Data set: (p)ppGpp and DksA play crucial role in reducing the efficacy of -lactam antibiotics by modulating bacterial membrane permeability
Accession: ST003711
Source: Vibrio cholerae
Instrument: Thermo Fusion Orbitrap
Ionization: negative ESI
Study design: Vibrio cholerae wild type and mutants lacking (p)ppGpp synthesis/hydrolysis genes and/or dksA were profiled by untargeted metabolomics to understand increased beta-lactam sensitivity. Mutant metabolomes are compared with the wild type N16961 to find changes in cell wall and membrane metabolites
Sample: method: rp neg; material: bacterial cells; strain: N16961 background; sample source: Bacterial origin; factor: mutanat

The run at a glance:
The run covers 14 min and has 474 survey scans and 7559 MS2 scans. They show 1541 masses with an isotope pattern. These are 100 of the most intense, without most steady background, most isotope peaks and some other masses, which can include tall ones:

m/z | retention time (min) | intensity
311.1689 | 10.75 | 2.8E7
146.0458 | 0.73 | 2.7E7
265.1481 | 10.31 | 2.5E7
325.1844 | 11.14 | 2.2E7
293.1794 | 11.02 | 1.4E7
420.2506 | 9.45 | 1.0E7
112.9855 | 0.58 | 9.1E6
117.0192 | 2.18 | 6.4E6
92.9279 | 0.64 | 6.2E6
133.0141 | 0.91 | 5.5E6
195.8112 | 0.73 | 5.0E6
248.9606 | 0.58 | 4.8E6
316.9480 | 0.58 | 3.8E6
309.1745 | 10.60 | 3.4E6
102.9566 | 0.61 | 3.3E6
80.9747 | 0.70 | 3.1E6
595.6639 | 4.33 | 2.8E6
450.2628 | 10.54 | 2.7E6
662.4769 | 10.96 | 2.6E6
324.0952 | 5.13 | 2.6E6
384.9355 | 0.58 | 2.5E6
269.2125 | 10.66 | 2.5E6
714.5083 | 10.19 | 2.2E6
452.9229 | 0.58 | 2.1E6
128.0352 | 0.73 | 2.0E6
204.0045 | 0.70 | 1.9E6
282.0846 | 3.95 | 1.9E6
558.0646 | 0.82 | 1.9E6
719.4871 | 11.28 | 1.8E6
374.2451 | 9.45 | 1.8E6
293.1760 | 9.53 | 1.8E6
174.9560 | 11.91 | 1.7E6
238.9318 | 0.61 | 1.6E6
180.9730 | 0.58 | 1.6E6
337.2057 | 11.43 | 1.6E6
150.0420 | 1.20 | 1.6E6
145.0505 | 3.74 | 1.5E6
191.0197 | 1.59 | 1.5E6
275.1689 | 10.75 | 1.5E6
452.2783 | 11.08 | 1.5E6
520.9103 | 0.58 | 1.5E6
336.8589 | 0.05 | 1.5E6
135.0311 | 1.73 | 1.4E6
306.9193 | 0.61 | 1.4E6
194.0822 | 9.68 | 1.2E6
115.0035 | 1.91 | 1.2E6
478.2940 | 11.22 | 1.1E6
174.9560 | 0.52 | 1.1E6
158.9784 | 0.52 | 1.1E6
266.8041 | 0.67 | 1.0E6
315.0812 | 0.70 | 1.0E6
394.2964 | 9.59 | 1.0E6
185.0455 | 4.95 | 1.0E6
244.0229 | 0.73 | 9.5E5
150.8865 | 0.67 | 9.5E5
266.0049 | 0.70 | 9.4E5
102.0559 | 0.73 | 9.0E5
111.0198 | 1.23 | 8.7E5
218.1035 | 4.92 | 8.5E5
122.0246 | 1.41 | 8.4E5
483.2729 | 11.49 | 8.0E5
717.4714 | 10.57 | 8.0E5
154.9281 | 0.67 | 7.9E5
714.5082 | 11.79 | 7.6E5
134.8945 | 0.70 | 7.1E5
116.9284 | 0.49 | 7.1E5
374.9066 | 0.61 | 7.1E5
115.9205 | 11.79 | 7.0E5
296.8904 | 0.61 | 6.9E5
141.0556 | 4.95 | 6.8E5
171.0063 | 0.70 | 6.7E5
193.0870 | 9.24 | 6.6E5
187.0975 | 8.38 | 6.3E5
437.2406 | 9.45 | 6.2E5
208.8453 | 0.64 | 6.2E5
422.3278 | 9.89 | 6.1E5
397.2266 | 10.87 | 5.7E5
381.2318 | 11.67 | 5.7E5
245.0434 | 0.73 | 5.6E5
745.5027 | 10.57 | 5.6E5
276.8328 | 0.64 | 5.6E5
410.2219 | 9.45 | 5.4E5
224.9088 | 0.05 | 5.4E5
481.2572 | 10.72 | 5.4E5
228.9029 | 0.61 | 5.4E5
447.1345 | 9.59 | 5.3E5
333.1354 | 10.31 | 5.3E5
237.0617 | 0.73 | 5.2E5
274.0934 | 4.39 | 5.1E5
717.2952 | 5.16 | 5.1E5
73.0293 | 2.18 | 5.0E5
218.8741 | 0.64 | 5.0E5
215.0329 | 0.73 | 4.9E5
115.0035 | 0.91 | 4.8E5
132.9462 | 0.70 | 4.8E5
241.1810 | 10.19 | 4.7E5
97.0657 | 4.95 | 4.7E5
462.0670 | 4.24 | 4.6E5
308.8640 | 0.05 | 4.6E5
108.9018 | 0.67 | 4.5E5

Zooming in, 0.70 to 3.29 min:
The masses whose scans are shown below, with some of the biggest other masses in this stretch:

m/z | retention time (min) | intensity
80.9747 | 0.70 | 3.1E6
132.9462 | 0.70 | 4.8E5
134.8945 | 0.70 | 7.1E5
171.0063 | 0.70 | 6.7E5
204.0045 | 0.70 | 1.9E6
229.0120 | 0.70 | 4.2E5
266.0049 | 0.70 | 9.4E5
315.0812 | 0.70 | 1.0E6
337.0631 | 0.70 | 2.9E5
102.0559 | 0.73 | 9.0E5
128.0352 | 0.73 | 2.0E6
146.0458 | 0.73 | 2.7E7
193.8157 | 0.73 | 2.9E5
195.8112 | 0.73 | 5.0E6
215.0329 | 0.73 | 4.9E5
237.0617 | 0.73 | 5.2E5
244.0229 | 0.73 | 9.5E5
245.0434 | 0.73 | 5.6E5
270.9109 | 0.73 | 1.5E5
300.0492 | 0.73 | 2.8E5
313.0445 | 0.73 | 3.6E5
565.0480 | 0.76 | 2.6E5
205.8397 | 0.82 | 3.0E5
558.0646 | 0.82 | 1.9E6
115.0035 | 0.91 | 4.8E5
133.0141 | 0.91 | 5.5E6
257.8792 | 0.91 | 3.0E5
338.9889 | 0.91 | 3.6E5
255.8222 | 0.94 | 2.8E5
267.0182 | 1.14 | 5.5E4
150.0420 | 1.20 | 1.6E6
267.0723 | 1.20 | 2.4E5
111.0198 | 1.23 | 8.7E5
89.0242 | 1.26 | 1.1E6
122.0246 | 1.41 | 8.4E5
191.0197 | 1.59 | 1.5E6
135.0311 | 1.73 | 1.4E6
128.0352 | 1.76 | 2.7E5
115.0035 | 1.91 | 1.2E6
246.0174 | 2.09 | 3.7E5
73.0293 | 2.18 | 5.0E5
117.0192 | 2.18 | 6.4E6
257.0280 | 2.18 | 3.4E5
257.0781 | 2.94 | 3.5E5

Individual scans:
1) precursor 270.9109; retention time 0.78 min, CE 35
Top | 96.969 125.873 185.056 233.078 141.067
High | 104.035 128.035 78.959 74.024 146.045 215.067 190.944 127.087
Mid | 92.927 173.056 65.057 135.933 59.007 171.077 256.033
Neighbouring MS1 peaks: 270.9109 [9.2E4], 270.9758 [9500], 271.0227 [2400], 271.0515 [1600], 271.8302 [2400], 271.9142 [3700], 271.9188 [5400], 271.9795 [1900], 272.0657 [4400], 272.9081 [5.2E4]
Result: Mass differences fit HPO3 to 190.944. No confident formula. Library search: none.

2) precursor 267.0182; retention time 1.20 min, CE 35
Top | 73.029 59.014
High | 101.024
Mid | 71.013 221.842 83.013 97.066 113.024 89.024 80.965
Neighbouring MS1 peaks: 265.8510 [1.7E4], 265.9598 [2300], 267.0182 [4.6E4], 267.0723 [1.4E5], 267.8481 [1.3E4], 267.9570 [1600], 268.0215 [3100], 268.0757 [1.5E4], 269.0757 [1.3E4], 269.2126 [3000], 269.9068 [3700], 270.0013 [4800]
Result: Tentative formulas, best first: C8H11O8S-, score 0.97. If right, neutral C8H12O8S, [M-H]-. Under C8H11O8S-: assigned ions: 113.024 C5H5O3-, 101.024 C4H5O3-, 97.066 C6H9O-, 89.024 C3H5O3-, 83.013 C4H3O2-, 80.965 HO3S-, 73.029 C3H5O2-, 71.013 C3H3O2-, 59.014 C2H3O2-. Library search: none. The spectrum may be mixed.

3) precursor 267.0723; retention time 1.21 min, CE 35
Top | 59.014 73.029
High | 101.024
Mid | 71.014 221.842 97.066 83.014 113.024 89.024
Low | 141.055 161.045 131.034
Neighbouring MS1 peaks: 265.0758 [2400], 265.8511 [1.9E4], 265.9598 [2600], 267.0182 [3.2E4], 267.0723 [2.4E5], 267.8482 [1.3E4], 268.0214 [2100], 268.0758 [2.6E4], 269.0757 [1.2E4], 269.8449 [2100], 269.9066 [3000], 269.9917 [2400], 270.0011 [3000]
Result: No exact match. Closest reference: Rhamnose, CC(O)C(O)C(O)C(O)C=O ([M+HCOO]- 209.0667), shifted by +58.0055 (+C2H2O2). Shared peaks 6, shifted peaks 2. Formula C8H14O7, [M+HCOO]-. Treat the relationship as a lead only.
Peak assignments: 161.045: C6H9O5-; 131.034: C5H7O4-; 101.024: C4H5O3-; 89.024: C3H5O3-; 73.029: C3H5O2-; 71.014: C3H3O2-; 59.014: C2H3O2-

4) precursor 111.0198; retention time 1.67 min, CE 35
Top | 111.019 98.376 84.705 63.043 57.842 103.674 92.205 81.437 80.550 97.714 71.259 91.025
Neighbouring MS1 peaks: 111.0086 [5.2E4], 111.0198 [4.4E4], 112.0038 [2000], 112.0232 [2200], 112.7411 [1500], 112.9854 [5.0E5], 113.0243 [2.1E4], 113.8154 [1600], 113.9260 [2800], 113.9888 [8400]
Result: Tentative composition C4H3N2O2-. May be an in-source fragment. Much of the strong signal is not assigned to this ion. The spectrum may be mixed.

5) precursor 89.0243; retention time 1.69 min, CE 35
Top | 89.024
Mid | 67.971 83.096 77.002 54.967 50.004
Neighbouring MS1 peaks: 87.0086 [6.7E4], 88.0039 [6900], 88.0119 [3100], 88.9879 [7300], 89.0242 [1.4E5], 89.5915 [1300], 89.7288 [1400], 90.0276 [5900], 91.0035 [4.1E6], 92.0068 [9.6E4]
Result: Tentative composition C3H5O3-. A better scan would help confirm this.

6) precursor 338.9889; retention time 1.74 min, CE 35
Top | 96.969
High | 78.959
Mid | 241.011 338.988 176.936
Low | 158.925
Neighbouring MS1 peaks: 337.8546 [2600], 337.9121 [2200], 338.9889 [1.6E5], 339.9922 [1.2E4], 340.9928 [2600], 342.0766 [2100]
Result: C6H13O12P2-; most likely C6H14O12P2 as [M-H]-. No structure assigned.
Peak assignments: 338.988: C6H13O12P2- (precursor); 241.011: C6H10O8P- (H3PO4 lost); 96.969: H2O4P-; 78.959: O3P-

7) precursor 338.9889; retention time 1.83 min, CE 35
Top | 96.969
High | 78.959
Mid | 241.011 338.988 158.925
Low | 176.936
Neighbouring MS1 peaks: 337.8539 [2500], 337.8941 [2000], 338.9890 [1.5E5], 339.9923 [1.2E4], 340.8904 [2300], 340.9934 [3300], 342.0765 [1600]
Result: C6H13O12P2-; most likely C6H14O12P2 as [M-H]-. No structure assigned.
Peak assignments: 338.988: C6H13O12P2- (precursor); 241.011: C6H10O8P- (H3PO4 lost); 96.969: H2O4P-; 78.959: O3P-

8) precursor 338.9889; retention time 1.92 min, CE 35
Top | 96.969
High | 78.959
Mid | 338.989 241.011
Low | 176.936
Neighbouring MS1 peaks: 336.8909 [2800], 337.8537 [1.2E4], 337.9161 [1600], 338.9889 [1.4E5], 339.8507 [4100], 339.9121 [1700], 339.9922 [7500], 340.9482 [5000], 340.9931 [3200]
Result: C6H13O12P2-; most likely C6H14O12P2 as [M-H]-. No structure assigned. Class: Organooxygen compounds.
Peak assignments: 338.989: C6H13O12P2- (precursor); 241.011: C6H10O8P- (H3PO4 lost); 96.969: H2O4P-; 78.959: O3P-

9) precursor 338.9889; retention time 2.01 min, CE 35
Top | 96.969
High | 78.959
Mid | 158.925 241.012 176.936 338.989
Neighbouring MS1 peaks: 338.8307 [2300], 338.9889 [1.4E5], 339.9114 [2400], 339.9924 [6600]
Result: C6H13O12P2-; most likely C6H14O12P2 as [M-H]-. No structure assigned. Class: Organooxygen compounds.
Peak assignments: 338.989: C6H13O12P2- (precursor); 241.012: C6H10O8P- (H3PO4 lost); 96.969: H2O4P-; 78.959: O3P-

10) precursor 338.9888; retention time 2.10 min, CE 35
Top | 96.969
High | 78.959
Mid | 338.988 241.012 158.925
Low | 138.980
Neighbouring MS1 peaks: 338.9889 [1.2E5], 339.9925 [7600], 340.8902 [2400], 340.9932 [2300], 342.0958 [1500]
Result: C6H13O12P2-; most likely C6H14O12P2 as [M-H]-. No structure assigned.
Peak assignments: 338.988: C6H13O12P2- (precursor); 241.012: C6H10O8P- (H3PO4 lost); 138.980: C2H4O5P-; 96.969: H2O4P-; 78.959: O3P-

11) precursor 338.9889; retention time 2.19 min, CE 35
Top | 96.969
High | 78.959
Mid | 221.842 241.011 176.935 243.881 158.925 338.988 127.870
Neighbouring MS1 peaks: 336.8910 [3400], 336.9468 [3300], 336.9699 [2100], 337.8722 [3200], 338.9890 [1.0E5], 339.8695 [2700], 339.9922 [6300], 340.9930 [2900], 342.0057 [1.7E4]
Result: C6H13O12P2-; most likely C6H14O12P2 as [M-H]-. No structure assigned. A better scan would help confirm this.
Peak assignments: 338.988: C6H13O12P2- (precursor); 241.011: C6H10O8P- (H3PO4 lost); 96.969: H2O4P-; 78.959: O3P-

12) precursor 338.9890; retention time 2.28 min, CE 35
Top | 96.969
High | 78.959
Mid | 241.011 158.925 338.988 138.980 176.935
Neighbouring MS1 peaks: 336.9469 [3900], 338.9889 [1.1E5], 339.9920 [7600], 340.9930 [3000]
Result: C6H13O12P2-; most likely C6H14O12P2 as [M-H]-. No structure assigned.
Peak assignments: 338.988: C6H13O12P2- (precursor); 241.011: C6H10O8P- (H3PO4 lost); 138.980: C2H4O5P-; 96.969: H2O4P-; 78.959: O3P-

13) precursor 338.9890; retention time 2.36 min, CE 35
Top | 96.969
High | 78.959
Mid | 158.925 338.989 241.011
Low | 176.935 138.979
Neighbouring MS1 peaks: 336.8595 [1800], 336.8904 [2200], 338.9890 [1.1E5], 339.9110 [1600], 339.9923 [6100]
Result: C6H13O12P2-; most likely C6H14O12P2 as [M-H]-. No structure assigned.
Peak assignments: 338.989: C6H13O12P2- (precursor); 241.011: C6H10O8P- (H3PO4 lost); 138.979: C2H4O5P-; 96.969: H2O4P-; 78.959: O3P-

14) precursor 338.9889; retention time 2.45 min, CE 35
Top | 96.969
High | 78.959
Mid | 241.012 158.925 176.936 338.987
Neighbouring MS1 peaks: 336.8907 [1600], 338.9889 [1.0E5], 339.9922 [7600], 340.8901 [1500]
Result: C6H13O12P2-; most likely C6H14O12P2 as [M-H]-. No structure assigned.
Peak assignments: 338.987: C6H13O12P2- (precursor); 241.012: C6H10O8P- (H3PO4 lost); 96.969: H2O4P-; 78.959: O3P-

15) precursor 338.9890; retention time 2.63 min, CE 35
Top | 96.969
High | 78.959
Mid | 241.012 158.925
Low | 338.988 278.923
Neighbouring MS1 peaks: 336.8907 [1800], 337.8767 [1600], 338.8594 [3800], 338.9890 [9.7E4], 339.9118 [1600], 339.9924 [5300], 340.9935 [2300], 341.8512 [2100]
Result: C6H13O12P2-; most likely C6H14O12P2 as [M-H]-. No structure assigned. Class: Organooxygen compounds.
Peak assignments: 338.988: C6H13O12P2- (precursor); 241.012: C6H10O8P- (H3PO4 lost); 96.969: H2O4P-; 78.959: O3P-

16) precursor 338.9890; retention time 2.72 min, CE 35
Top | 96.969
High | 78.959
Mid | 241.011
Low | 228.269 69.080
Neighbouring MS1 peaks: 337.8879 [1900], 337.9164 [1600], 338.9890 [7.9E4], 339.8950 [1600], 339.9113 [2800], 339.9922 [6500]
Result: C6H13O12P2-; most likely C6H14O12P2 as [M-H]-. No structure assigned.
Peak assignments: 241.011: C6H10O8P- (H3PO4 lost); 96.969: H2O4P-; 78.959: O3P-

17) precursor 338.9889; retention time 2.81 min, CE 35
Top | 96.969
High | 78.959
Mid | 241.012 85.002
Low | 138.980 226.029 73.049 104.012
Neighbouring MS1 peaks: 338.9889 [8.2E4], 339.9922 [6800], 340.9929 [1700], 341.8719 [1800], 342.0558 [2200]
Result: C6H13O12P2-; most likely C6H14O12P2 as [M-H]-. No structure assigned.
Peak assignments: 241.012: C6H10O8P- (H3PO4 lost); 138.980: C2H4O5P-; 96.969: H2O4P-; 78.959: O3P-

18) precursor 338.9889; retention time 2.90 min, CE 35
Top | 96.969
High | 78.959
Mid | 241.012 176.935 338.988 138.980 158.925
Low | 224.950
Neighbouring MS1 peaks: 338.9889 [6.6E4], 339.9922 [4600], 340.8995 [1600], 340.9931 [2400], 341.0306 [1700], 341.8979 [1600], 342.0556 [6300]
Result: C6H13O12P2-; most likely C6H14O12P2 as [M-H]-. No structure assigned. Class: Organooxygen compounds.
Peak assignments: 338.988: C6H13O12P2- (precursor); 241.012: C6H10O8P- (H3PO4 lost); 138.980: C2H4O5P-; 96.969: H2O4P-; 78.959: O3P-

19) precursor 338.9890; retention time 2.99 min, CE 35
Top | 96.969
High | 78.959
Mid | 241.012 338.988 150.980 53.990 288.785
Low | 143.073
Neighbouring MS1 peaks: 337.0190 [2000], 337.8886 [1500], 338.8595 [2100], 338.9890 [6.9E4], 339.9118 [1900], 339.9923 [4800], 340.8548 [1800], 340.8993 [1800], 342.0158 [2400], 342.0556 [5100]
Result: C6H13O12P2-; most likely C6H14O12P2 as [M-H]-. No structure assigned.
Peak assignments: 338.988: C6H13O12P2- (precursor); 241.012: C6H10O8P- (H3PO4 lost); 150.980: C3H4O5P-; 96.969: H2O4P-; 78.959: O3P-

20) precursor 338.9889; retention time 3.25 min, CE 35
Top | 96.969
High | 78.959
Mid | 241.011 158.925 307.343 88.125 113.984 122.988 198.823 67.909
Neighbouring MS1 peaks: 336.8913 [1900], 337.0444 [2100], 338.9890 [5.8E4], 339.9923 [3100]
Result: C6H13O12P2-; most likely C6H14O12P2 as [M-H]-. No structure assigned.
Peak assignments: 241.011: C6H10O8P- (H3PO4 lost); 96.969: H2O4P-; 78.959: O3P-

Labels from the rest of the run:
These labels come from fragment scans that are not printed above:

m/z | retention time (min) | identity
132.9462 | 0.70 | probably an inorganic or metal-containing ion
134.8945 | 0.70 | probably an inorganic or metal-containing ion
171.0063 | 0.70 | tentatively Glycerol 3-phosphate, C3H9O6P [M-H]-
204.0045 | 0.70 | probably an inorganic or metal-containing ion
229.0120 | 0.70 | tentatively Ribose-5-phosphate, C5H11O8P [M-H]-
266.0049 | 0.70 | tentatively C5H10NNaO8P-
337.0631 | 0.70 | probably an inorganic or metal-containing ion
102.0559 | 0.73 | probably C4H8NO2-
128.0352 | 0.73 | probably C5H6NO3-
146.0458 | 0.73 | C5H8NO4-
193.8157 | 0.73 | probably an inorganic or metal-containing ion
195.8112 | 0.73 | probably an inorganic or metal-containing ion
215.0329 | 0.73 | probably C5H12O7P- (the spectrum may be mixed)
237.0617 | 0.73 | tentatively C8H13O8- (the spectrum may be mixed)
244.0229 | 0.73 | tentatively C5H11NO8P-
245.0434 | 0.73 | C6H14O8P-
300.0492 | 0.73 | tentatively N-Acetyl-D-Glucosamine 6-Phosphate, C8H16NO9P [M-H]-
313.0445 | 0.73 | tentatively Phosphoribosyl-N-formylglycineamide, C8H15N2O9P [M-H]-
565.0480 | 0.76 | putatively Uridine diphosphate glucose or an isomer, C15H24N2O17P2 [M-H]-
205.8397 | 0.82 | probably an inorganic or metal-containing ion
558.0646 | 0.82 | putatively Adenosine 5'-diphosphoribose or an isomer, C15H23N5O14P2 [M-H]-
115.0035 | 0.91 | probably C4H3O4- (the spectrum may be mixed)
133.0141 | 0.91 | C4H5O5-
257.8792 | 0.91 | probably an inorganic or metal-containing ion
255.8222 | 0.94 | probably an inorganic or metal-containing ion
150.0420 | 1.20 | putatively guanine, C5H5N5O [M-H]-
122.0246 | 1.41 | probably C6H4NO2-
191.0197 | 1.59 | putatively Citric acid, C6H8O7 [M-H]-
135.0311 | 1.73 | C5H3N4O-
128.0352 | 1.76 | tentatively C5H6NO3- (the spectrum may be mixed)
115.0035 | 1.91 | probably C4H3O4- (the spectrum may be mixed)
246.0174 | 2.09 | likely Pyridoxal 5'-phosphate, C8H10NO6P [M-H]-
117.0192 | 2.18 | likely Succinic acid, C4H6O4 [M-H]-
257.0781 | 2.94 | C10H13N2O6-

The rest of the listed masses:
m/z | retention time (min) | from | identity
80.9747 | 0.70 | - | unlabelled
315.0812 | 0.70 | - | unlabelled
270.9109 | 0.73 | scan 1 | unlabelled
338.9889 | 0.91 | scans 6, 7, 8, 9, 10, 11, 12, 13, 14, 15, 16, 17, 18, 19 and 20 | probably C6H14O12P2 [M-H]-
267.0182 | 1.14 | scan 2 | unlabelled
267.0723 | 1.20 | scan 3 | probably C8H14O7 [M+HCOO]-
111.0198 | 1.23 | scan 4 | tentatively C4H3N2O2- (the spectrum may be mixed)
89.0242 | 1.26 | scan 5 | tentatively C3H5O3-
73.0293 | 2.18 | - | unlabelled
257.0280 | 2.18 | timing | probably [2M+Na-2H]- of the molecule that gives 117.0192 (likely Succinic acid)

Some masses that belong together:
- At 2.18 min, 2 masses probably come from one molecule, likely Succinic acid (C4H6O4): 117.0192 [M-H]- and 257.0280 [2M+Na-2H]-.